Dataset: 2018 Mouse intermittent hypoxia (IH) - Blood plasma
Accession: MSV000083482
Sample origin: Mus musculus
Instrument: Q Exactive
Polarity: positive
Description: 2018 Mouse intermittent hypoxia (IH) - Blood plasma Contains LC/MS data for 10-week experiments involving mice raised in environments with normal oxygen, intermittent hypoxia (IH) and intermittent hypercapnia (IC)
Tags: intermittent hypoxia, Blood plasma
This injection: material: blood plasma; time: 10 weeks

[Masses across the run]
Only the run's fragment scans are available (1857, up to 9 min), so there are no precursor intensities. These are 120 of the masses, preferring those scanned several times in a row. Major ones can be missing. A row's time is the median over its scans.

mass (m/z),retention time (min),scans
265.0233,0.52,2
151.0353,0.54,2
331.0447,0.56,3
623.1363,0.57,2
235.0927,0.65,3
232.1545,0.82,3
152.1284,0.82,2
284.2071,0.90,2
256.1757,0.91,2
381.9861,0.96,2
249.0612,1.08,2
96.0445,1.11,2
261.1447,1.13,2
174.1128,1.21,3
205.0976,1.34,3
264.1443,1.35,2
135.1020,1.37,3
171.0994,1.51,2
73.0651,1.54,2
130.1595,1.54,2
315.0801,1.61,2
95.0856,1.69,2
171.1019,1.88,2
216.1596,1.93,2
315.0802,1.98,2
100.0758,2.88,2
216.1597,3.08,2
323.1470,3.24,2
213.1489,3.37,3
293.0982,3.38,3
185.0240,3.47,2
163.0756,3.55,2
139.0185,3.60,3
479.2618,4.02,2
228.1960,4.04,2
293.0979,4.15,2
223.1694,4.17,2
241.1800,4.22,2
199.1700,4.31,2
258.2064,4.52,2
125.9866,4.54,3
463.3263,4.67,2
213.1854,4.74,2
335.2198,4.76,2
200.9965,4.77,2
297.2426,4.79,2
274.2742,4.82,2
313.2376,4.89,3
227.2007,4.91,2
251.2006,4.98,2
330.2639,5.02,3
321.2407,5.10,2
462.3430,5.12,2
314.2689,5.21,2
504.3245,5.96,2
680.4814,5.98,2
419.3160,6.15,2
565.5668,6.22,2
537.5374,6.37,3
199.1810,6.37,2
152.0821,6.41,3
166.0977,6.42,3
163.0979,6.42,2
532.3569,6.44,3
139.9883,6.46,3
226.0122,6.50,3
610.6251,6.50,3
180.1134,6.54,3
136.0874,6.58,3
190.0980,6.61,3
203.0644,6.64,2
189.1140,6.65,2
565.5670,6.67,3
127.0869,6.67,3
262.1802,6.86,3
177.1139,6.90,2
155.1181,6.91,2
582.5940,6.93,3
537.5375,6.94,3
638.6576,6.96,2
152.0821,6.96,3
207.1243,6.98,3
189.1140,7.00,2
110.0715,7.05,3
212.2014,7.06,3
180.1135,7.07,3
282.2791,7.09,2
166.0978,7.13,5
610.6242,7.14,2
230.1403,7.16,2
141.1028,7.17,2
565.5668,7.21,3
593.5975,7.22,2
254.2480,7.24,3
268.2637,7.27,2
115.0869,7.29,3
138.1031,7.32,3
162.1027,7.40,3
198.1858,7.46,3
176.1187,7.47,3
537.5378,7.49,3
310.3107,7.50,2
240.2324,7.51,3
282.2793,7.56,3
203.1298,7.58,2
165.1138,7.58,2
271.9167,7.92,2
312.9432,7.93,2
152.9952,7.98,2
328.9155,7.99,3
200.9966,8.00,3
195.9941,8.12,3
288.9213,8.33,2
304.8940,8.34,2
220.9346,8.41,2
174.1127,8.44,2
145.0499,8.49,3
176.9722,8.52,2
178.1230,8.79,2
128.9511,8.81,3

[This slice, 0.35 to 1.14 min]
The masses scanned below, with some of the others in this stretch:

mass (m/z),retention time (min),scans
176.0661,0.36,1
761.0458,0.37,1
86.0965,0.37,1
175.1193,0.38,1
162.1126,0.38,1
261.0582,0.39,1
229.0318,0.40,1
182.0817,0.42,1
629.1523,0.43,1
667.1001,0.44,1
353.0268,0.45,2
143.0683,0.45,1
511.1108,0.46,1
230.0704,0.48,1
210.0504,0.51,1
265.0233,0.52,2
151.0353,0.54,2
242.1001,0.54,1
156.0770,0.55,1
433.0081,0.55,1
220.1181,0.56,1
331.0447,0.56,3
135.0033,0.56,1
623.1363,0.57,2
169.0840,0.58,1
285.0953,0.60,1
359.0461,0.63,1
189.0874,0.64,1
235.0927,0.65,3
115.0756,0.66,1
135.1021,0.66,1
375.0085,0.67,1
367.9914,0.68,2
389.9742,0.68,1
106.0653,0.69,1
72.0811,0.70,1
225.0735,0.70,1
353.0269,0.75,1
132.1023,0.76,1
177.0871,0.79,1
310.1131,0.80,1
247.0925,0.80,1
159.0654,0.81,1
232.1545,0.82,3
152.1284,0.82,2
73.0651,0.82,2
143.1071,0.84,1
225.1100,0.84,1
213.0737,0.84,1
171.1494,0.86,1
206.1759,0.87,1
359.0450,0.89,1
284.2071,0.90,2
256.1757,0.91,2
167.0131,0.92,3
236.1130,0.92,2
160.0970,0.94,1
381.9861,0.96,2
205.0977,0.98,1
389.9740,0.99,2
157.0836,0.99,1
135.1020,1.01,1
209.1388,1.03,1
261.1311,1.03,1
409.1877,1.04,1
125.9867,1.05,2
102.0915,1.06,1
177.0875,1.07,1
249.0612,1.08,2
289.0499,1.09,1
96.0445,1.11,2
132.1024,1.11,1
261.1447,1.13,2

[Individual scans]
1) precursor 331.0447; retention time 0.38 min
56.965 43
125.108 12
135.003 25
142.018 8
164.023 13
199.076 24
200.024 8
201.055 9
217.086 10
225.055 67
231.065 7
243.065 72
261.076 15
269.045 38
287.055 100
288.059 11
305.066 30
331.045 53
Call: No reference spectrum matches. Formula: undetermined. Precursor loses CO2 to 287.055. Low-mass fragments fit 125.108 C7H13N2+.

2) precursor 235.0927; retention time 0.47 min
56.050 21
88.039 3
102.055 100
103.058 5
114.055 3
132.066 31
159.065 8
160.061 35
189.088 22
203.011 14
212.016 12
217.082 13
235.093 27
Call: Likely Ethylenediaminetriacetic acid, O=C(O)CNCCN(CC(=O)O)CC(=O)O (C8H14N2O6, [M+H]+). Class: Carboxylic acids and derivatives.
Chance of each structure for C8H14N2O6 [M+H]+: Ethylenediaminetriacetic acid, O=C(O)CNCCN(CC(=O)O)CC(=O)O 70%; something else 30%
Peaks: 235.093: C8H15N2O6+ (precursor); 217.082: C8H13N2O5+; 189.088: C7H13N2O4+; 160.061: C6H10NO4+ (piece *CCN(CC(=O)O)CC(=O)O); 159.065: C7H11O4+; 132.066: C5H10NO3+; 102.055: C4H8NO2+ (piece *CCNCC(=O)O); 56.050: C3H6N+

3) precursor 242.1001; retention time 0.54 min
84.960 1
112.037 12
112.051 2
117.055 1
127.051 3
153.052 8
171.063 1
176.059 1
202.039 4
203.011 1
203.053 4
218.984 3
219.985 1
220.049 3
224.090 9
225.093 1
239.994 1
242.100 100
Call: Likely pantothenic acid, CC(C)(CO)C(O)C(=O)NCCC(=O)O (C9H17NO5, [M+Na]+).
Chance of each structure for C9H17NO5 [M+Na]+: pantothenic acid, CC(C)(CO)C(O)C(=O)NCCC(=O)O 75%; CC(C)(CO)C(O)C(=O)OCCC(N)=O 3%; something else 22%
Peaks: 242.100: C9H17NNaO5+ (precursor); 224.090: C9H15NNaO4+; 171.063: C6H12NaO4+; 153.052: C6H10NaO3+; 117.055: C5H9O3+; 112.037: C3H7NNaO2+

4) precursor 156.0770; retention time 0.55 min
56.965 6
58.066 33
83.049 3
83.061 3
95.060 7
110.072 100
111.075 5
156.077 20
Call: Likely histidine, NC(Cc1c[nH]cn1)C(=O)O (C6H9N3O2, [M+H]+). Class: Carboxylic acids and derivatives.
Chance of each structure for C6H9N3O2 [M+H]+: histidine, NC(Cc1c[nH]cn1)C(=O)O 88%; something else 12%
Peaks: 156.077: C6H10N3O2+ (precursor); 110.072: C5H8N3+ histidine immonium; 95.060: C5H7N2+; 58.066: C3H8N+

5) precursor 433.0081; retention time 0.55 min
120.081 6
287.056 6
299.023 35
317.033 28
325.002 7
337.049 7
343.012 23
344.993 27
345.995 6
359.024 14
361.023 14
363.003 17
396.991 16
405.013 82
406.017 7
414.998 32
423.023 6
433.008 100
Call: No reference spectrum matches. Tentative formulas, best first: C19H14ClN2O4S2+, score 0.38. Precursor loses H2O to 414.998, CO to 405.013. Low-mass fragments fit 120.081 C8H10N+.

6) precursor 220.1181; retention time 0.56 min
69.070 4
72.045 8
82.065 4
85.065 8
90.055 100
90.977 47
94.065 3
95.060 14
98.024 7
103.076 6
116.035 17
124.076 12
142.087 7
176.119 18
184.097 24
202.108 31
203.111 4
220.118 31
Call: Elutes with scan 3, and together they fit one molecule, C9H17NO5, as [M+Na]+ there and [M+H]+ here. Likely pantothenic acid, CC(C)(CO)C(O)C(=O)NCCC(=O)O (C9H17NO5, [M+H]+).
Chance of each structure for C9H17NO5 [M+H]+: pantothenic acid, CC(C)(CO)C(O)C(=O)NCCC(=O)O 84%; something else 16%
Peaks: 220.118: C9H18NO5+ (precursor); 202.108: C9H16NO4+; 184.097: C9H14NO3+; 142.087: C7H12NO2+; 124.076: C7H10NO+; 116.035: C4H6NO3+ (piece *C(=O)NCCC(=O)O); 103.076: C5H11O2+ (piece *C(O)C(C)(C)CO); 98.024: C4H4NO2+; 90.055: C3H8NO2+; 85.065: C5H9O+; 72.045: C3H6NO+

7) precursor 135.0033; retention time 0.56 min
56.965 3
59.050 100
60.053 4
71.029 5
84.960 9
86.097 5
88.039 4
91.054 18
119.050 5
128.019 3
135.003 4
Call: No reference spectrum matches. Formula: undetermined.

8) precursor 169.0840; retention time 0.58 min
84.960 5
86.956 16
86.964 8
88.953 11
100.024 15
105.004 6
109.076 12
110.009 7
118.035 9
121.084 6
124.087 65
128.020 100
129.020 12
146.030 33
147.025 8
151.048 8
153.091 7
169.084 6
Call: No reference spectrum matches. Formula: undetermined. Low-mass fragments fit 124.087 C6H10N3+, 109.076 C6H9N2+.

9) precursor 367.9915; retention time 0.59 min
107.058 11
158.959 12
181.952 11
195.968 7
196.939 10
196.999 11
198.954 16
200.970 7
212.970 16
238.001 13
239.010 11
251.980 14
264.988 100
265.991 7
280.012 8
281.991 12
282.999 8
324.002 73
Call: Probably not a sample metabolite as such: iron adduct ion, FeC9H14NO11+.

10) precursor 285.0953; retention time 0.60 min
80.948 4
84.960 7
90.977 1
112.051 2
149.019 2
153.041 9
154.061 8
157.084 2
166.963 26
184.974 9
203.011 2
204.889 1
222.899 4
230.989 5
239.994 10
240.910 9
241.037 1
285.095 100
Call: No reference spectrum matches. Formula: undetermined. Low-mass fragments fit 154.061 C6H8N3O2+, 112.051 C4H6N3O+.

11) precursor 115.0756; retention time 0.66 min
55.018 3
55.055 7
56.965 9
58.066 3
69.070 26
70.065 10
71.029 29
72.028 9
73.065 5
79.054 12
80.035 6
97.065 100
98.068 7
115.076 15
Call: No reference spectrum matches. Formula: undetermined. Precursor loses H2O to 97.065, 2 H2O to 79.054, CH2O2 to 69.070. Low-mass fragments fit 97.065 C6H9O+, 73.065 C4H9O+, 70.065 C4H8N+, 69.070 C5H9+, 55.055 C4H7+.

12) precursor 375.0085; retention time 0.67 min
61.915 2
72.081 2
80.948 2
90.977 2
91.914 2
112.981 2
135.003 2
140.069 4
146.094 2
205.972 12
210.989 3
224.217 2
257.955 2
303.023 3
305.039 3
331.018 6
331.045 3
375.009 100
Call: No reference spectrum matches. Formula: undetermined. Precursor loses CO2 to 331.018. Low-mass fragments fit 72.081 C4H10N+.

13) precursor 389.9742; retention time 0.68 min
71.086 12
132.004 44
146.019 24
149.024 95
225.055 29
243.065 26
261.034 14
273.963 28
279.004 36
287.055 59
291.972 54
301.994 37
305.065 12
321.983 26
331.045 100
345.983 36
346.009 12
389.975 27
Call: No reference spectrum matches. Formula: undetermined. Low-mass fragments fit 71.086 C5H11+.

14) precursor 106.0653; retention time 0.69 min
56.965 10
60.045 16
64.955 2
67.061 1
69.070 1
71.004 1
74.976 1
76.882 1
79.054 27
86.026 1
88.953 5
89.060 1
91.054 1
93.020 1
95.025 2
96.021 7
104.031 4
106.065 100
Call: The ion is C7H8N+.

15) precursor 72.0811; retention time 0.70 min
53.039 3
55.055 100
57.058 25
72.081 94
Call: The ion is C4H10N+.
Peaks: 72.081: C4H10N+ (precursor); 55.055: C4H7+

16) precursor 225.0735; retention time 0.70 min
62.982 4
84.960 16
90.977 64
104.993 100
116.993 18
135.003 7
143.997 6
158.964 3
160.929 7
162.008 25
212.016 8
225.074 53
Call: Best ion formula, uncertain: C9H14NaO5+. Another ion of the same compound would help confirm this. Some main peaks are unassigned, so the spectrum may be mixed.

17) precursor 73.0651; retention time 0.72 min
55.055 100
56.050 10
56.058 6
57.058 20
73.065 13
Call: The ion is C4H9O+. Class: Organooxygen compounds. Possibly formed in the source.
Peaks: 73.065: C4H9O+ (precursor); 55.055: C4H7+

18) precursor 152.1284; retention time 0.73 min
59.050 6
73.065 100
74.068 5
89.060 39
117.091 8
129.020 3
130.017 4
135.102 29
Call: Likely 2-(2-Ethoxyethoxy)ethanol, CCOCCOCCO (C6H14O3, [M+NH4]+). Class: Organooxygen compounds.
Chance of each structure for C6H14O3 [M+NH4]+: 2-(2-Ethoxyethoxy)ethanol, CCOCCOCCO 81%; something else 19%
Peaks: 135.102: C6H15O3+; 117.091: C6H13O2+; 89.060: C4H9O2+; 73.065: C4H9O+ (piece *CCOCC); 59.050: C3H7O+

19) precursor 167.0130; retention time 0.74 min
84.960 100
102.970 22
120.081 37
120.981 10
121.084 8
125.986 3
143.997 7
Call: Probably not a sample metabolite as such: calcium adduct ion, CaC5H7N2O2+.

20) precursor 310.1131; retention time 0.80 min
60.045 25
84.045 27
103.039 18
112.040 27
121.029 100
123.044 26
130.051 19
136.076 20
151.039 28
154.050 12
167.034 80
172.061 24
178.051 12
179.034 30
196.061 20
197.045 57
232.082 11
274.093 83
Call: [M+H]+ of C11H19NO9; probably N-acetylneuraminate, CC(=O)NC1C(O)CC(O)(C(=O)O)OC1C(O)C(O)CO or a near isomer. Class: Organooxygen compounds.
Chance of each structure for C11H19NO9 [M+H]+: N-acetylneuraminate, CC(=O)NC1C(O)CC(O)(C(=O)O)OC1C(O)C(O)CO 36%; Aceneuramic acid, CC(=O)NC(C(O)CC(=O)C(=O)O)C(O)C(O)C(O)CO 6%; CC(=O)NC1C(O)CC(O)(C(=O)O)OC(CO)C(O)C1O 5%; something else 53%
Peaks: 274.093: C11H16NO7+; 232.082: C9H14NO6+; 197.045: C9H9O5+; 196.061: C9H10NO4+; 179.034: C9H7O4+; 178.051: C9H8NO3+; 172.061: C7H10NO4+; 167.034: C8H7O4+; 154.050: C7H8NO3+; 151.039: C8H7O3+; 136.076: C8H10NO+; 130.051: C5H8NO3+; 123.044: C7H7O2+; 121.029: C7H5O2+; 112.040: C5H6NO2+; 103.039: C4H7O3+; 84.045: C4H6NO+; 60.045: C2H6NO+

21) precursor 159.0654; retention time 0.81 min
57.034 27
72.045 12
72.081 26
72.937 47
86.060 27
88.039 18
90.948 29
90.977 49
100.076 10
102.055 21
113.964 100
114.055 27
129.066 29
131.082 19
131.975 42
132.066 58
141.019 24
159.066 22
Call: Best ion formula, uncertain: C7H11O4+. Possibly formed in the source. Some main peaks are unassigned, so the spectrum may be mixed.

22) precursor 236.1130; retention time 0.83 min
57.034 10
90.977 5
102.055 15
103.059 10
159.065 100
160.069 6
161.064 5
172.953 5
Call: Likely triacetin, CC(=O)OCC(COC(C)=O)OC(C)=O (C9H14O6, [M+NH4]+).
Chance of each structure for C9H14O6 [M+NH4]+: triacetin, CC(=O)OCC(COC(C)=O)OC(C)=O 89%; something else 11%
Peaks: 159.065: C7H11O4+; 57.034: C3H5O+

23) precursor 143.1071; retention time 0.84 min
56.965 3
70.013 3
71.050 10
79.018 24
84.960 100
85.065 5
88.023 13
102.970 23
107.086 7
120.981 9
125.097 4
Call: C8H15O2+; most likely C8H14O2 as [M+H]+. No structure assigned. Some main peaks are unassigned, so the spectrum may be mixed.

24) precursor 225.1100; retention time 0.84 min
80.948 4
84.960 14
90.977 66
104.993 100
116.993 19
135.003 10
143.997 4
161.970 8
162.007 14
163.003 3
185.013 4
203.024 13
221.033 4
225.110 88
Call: Best ion formula, uncertain: C10H18NaO4+. This spectrum alone may not be enough to confirm it. Some main peaks are unassigned, so the spectrum may be mixed.

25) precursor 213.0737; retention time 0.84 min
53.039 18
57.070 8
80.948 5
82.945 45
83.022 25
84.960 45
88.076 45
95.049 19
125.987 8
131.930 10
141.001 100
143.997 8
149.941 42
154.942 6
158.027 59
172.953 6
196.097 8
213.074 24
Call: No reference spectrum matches. Formula: undetermined. Low-mass fragments fit 57.070 C4H9+, 53.039 C4H5+.

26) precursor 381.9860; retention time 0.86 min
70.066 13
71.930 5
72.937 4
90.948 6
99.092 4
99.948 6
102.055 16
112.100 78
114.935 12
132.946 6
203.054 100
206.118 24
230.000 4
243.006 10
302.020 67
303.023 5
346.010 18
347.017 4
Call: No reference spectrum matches. Formula: undetermined. Precursor loses HCl to 346.010, HPO3 to 302.020. Low-mass fragments fit 102.055 C4H8NO2+, 70.066 C4H8N+.

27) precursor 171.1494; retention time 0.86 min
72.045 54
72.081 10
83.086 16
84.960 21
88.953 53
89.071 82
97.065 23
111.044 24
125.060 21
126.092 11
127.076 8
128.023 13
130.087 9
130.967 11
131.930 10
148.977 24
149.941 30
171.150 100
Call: C9H19N2O+; most likely C9H18N2O as [M+H]+. No structure assigned.

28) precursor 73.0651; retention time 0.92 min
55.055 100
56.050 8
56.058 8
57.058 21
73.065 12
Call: The ion is C4H9O+. Class: Organooxygen compounds. Possibly formed in the source.
Peaks: 73.065: C4H9O+ (precursor); 55.055: C4H7+

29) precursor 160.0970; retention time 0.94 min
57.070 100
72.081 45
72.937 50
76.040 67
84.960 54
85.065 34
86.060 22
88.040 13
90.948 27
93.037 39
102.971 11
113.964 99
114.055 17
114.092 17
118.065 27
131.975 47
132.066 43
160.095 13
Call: C7H14NO3+; most likely C7H13NO3 as [M+H]+. No structure assigned.

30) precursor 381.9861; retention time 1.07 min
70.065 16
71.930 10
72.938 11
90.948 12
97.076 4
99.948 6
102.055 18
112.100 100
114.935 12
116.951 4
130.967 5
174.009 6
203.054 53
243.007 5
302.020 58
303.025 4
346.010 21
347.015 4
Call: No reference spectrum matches. Formula: undetermined. Precursor loses HCl to 346.010, HPO3 to 302.020. Low-mass fragments fit 102.055 C4H8NO2+, 70.065 C4H8N+. Possible markers: 70.065 (proline immonium).

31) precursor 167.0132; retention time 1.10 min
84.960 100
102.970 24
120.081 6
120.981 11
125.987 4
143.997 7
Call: Likely inorganic or metal-containing ion.

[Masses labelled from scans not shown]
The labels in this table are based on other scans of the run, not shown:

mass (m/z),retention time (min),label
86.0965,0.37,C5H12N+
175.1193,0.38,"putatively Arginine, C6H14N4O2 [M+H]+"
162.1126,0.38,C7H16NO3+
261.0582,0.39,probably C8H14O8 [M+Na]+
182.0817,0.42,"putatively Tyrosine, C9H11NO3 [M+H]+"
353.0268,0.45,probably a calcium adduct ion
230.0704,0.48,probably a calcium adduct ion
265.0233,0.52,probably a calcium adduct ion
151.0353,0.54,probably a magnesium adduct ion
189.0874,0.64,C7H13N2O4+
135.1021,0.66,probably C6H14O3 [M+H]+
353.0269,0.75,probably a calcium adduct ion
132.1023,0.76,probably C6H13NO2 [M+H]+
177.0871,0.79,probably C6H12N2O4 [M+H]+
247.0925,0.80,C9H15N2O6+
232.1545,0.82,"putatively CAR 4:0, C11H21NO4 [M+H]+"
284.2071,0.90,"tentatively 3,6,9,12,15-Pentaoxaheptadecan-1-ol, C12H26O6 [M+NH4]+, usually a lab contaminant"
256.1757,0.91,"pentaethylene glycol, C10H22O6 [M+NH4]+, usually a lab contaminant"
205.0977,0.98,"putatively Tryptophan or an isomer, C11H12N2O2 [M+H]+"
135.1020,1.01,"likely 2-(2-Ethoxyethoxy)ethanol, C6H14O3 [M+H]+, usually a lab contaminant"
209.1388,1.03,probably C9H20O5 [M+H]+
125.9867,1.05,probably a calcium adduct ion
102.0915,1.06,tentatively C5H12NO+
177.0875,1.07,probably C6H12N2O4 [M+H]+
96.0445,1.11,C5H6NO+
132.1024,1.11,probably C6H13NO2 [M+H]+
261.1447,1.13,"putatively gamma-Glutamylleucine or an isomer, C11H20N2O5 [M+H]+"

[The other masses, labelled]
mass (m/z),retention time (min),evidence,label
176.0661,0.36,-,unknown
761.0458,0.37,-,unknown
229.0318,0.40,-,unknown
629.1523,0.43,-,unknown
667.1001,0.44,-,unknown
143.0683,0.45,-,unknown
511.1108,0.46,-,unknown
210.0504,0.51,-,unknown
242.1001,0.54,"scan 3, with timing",probably [M+Na]+ of the molecule that gives 220.1181 (likely pantothenic acid)
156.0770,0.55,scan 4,"likely histidine, C6H9N3O2 [M+H]+"
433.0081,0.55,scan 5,unknown
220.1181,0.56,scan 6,"likely pantothenic acid, C9H17NO5 [M+H]+"
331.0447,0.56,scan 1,unknown
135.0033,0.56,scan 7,unknown
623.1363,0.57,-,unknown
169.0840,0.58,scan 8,unknown
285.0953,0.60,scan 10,unknown
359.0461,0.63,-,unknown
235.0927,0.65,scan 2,"likely Ethylenediaminetriacetic acid, C8H14N2O6 [M+H]+"
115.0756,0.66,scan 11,unknown
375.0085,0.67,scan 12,unknown
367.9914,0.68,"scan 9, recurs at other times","probably an iron adduct ion (perhaps background, or a peak's tail)"
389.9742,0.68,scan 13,unknown
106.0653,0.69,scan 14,probably C7H8N+
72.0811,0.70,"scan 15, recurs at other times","C4H10N+ (perhaps background, or a peak's tail)"
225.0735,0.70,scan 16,tentatively C9H14NaO5+ (the spectrum may be mixed)
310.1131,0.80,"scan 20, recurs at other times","likely N-acetylneuraminate or an isomer, C11H19NO9 [M+H]+ (perhaps background, or a peak's tail)"
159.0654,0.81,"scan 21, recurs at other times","tentatively C7H11O4+ (the spectrum may be mixed) (perhaps background, or a peak's tail)"
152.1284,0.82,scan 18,"likely 2-(2-Ethoxyethoxy)ethanol, C6H14O3 [M+NH4]+, usually a lab contaminant"
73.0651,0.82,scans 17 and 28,C4H9O+
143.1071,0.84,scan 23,probably C8H14O2 [M+H]+ (the spectrum may be mixed)
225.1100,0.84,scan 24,tentatively C10H18NaO4+ (the spectrum may be mixed)
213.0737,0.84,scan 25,unknown
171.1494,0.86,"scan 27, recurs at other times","probably C9H18N2O [M+H]+ (perhaps background, or a peak's tail)"
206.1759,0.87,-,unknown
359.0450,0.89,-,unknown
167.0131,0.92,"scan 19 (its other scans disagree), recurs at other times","probably a calcium adduct ion (perhaps background, or a peak's tail)"
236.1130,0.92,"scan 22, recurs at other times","likely triacetin, C9H14O6 [M+NH4]+ (perhaps background, or a peak's tail)"
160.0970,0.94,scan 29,probably C7H13NO3 [M+H]+
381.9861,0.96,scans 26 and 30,unknown
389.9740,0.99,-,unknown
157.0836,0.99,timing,"probably [M+Na]+ of the molecule that gives 135.1020 (likely 2-(2-Ethoxyethoxy)ethanol), usually a lab contaminant"
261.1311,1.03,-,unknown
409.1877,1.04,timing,probably [2M+H]+ of the molecule that gives 205.0977 (putatively Tryptophan or an isomer)
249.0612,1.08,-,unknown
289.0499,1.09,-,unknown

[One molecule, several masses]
- At 0.56 min, 2 masses probably come from one molecule, likely pantothenic acid (C9H17NO5): 220.1181 [M+H]+ and 242.1001 [M+Na]+.
- At 0.98 min, 2 masses probably come from one molecule, putatively Tryptophan or an isomer (C11H12N2O2): 205.0977 [M+H]+ and 409.1877 [2M+H]+.
- At 1.01 min, 2 masses probably come from one molecule, likely 2-(2-Ethoxyethoxy)ethanol (C6H14O3), usually a lab contaminant: 135.1020 [M+H]+ and 157.0836 [M+Na]+.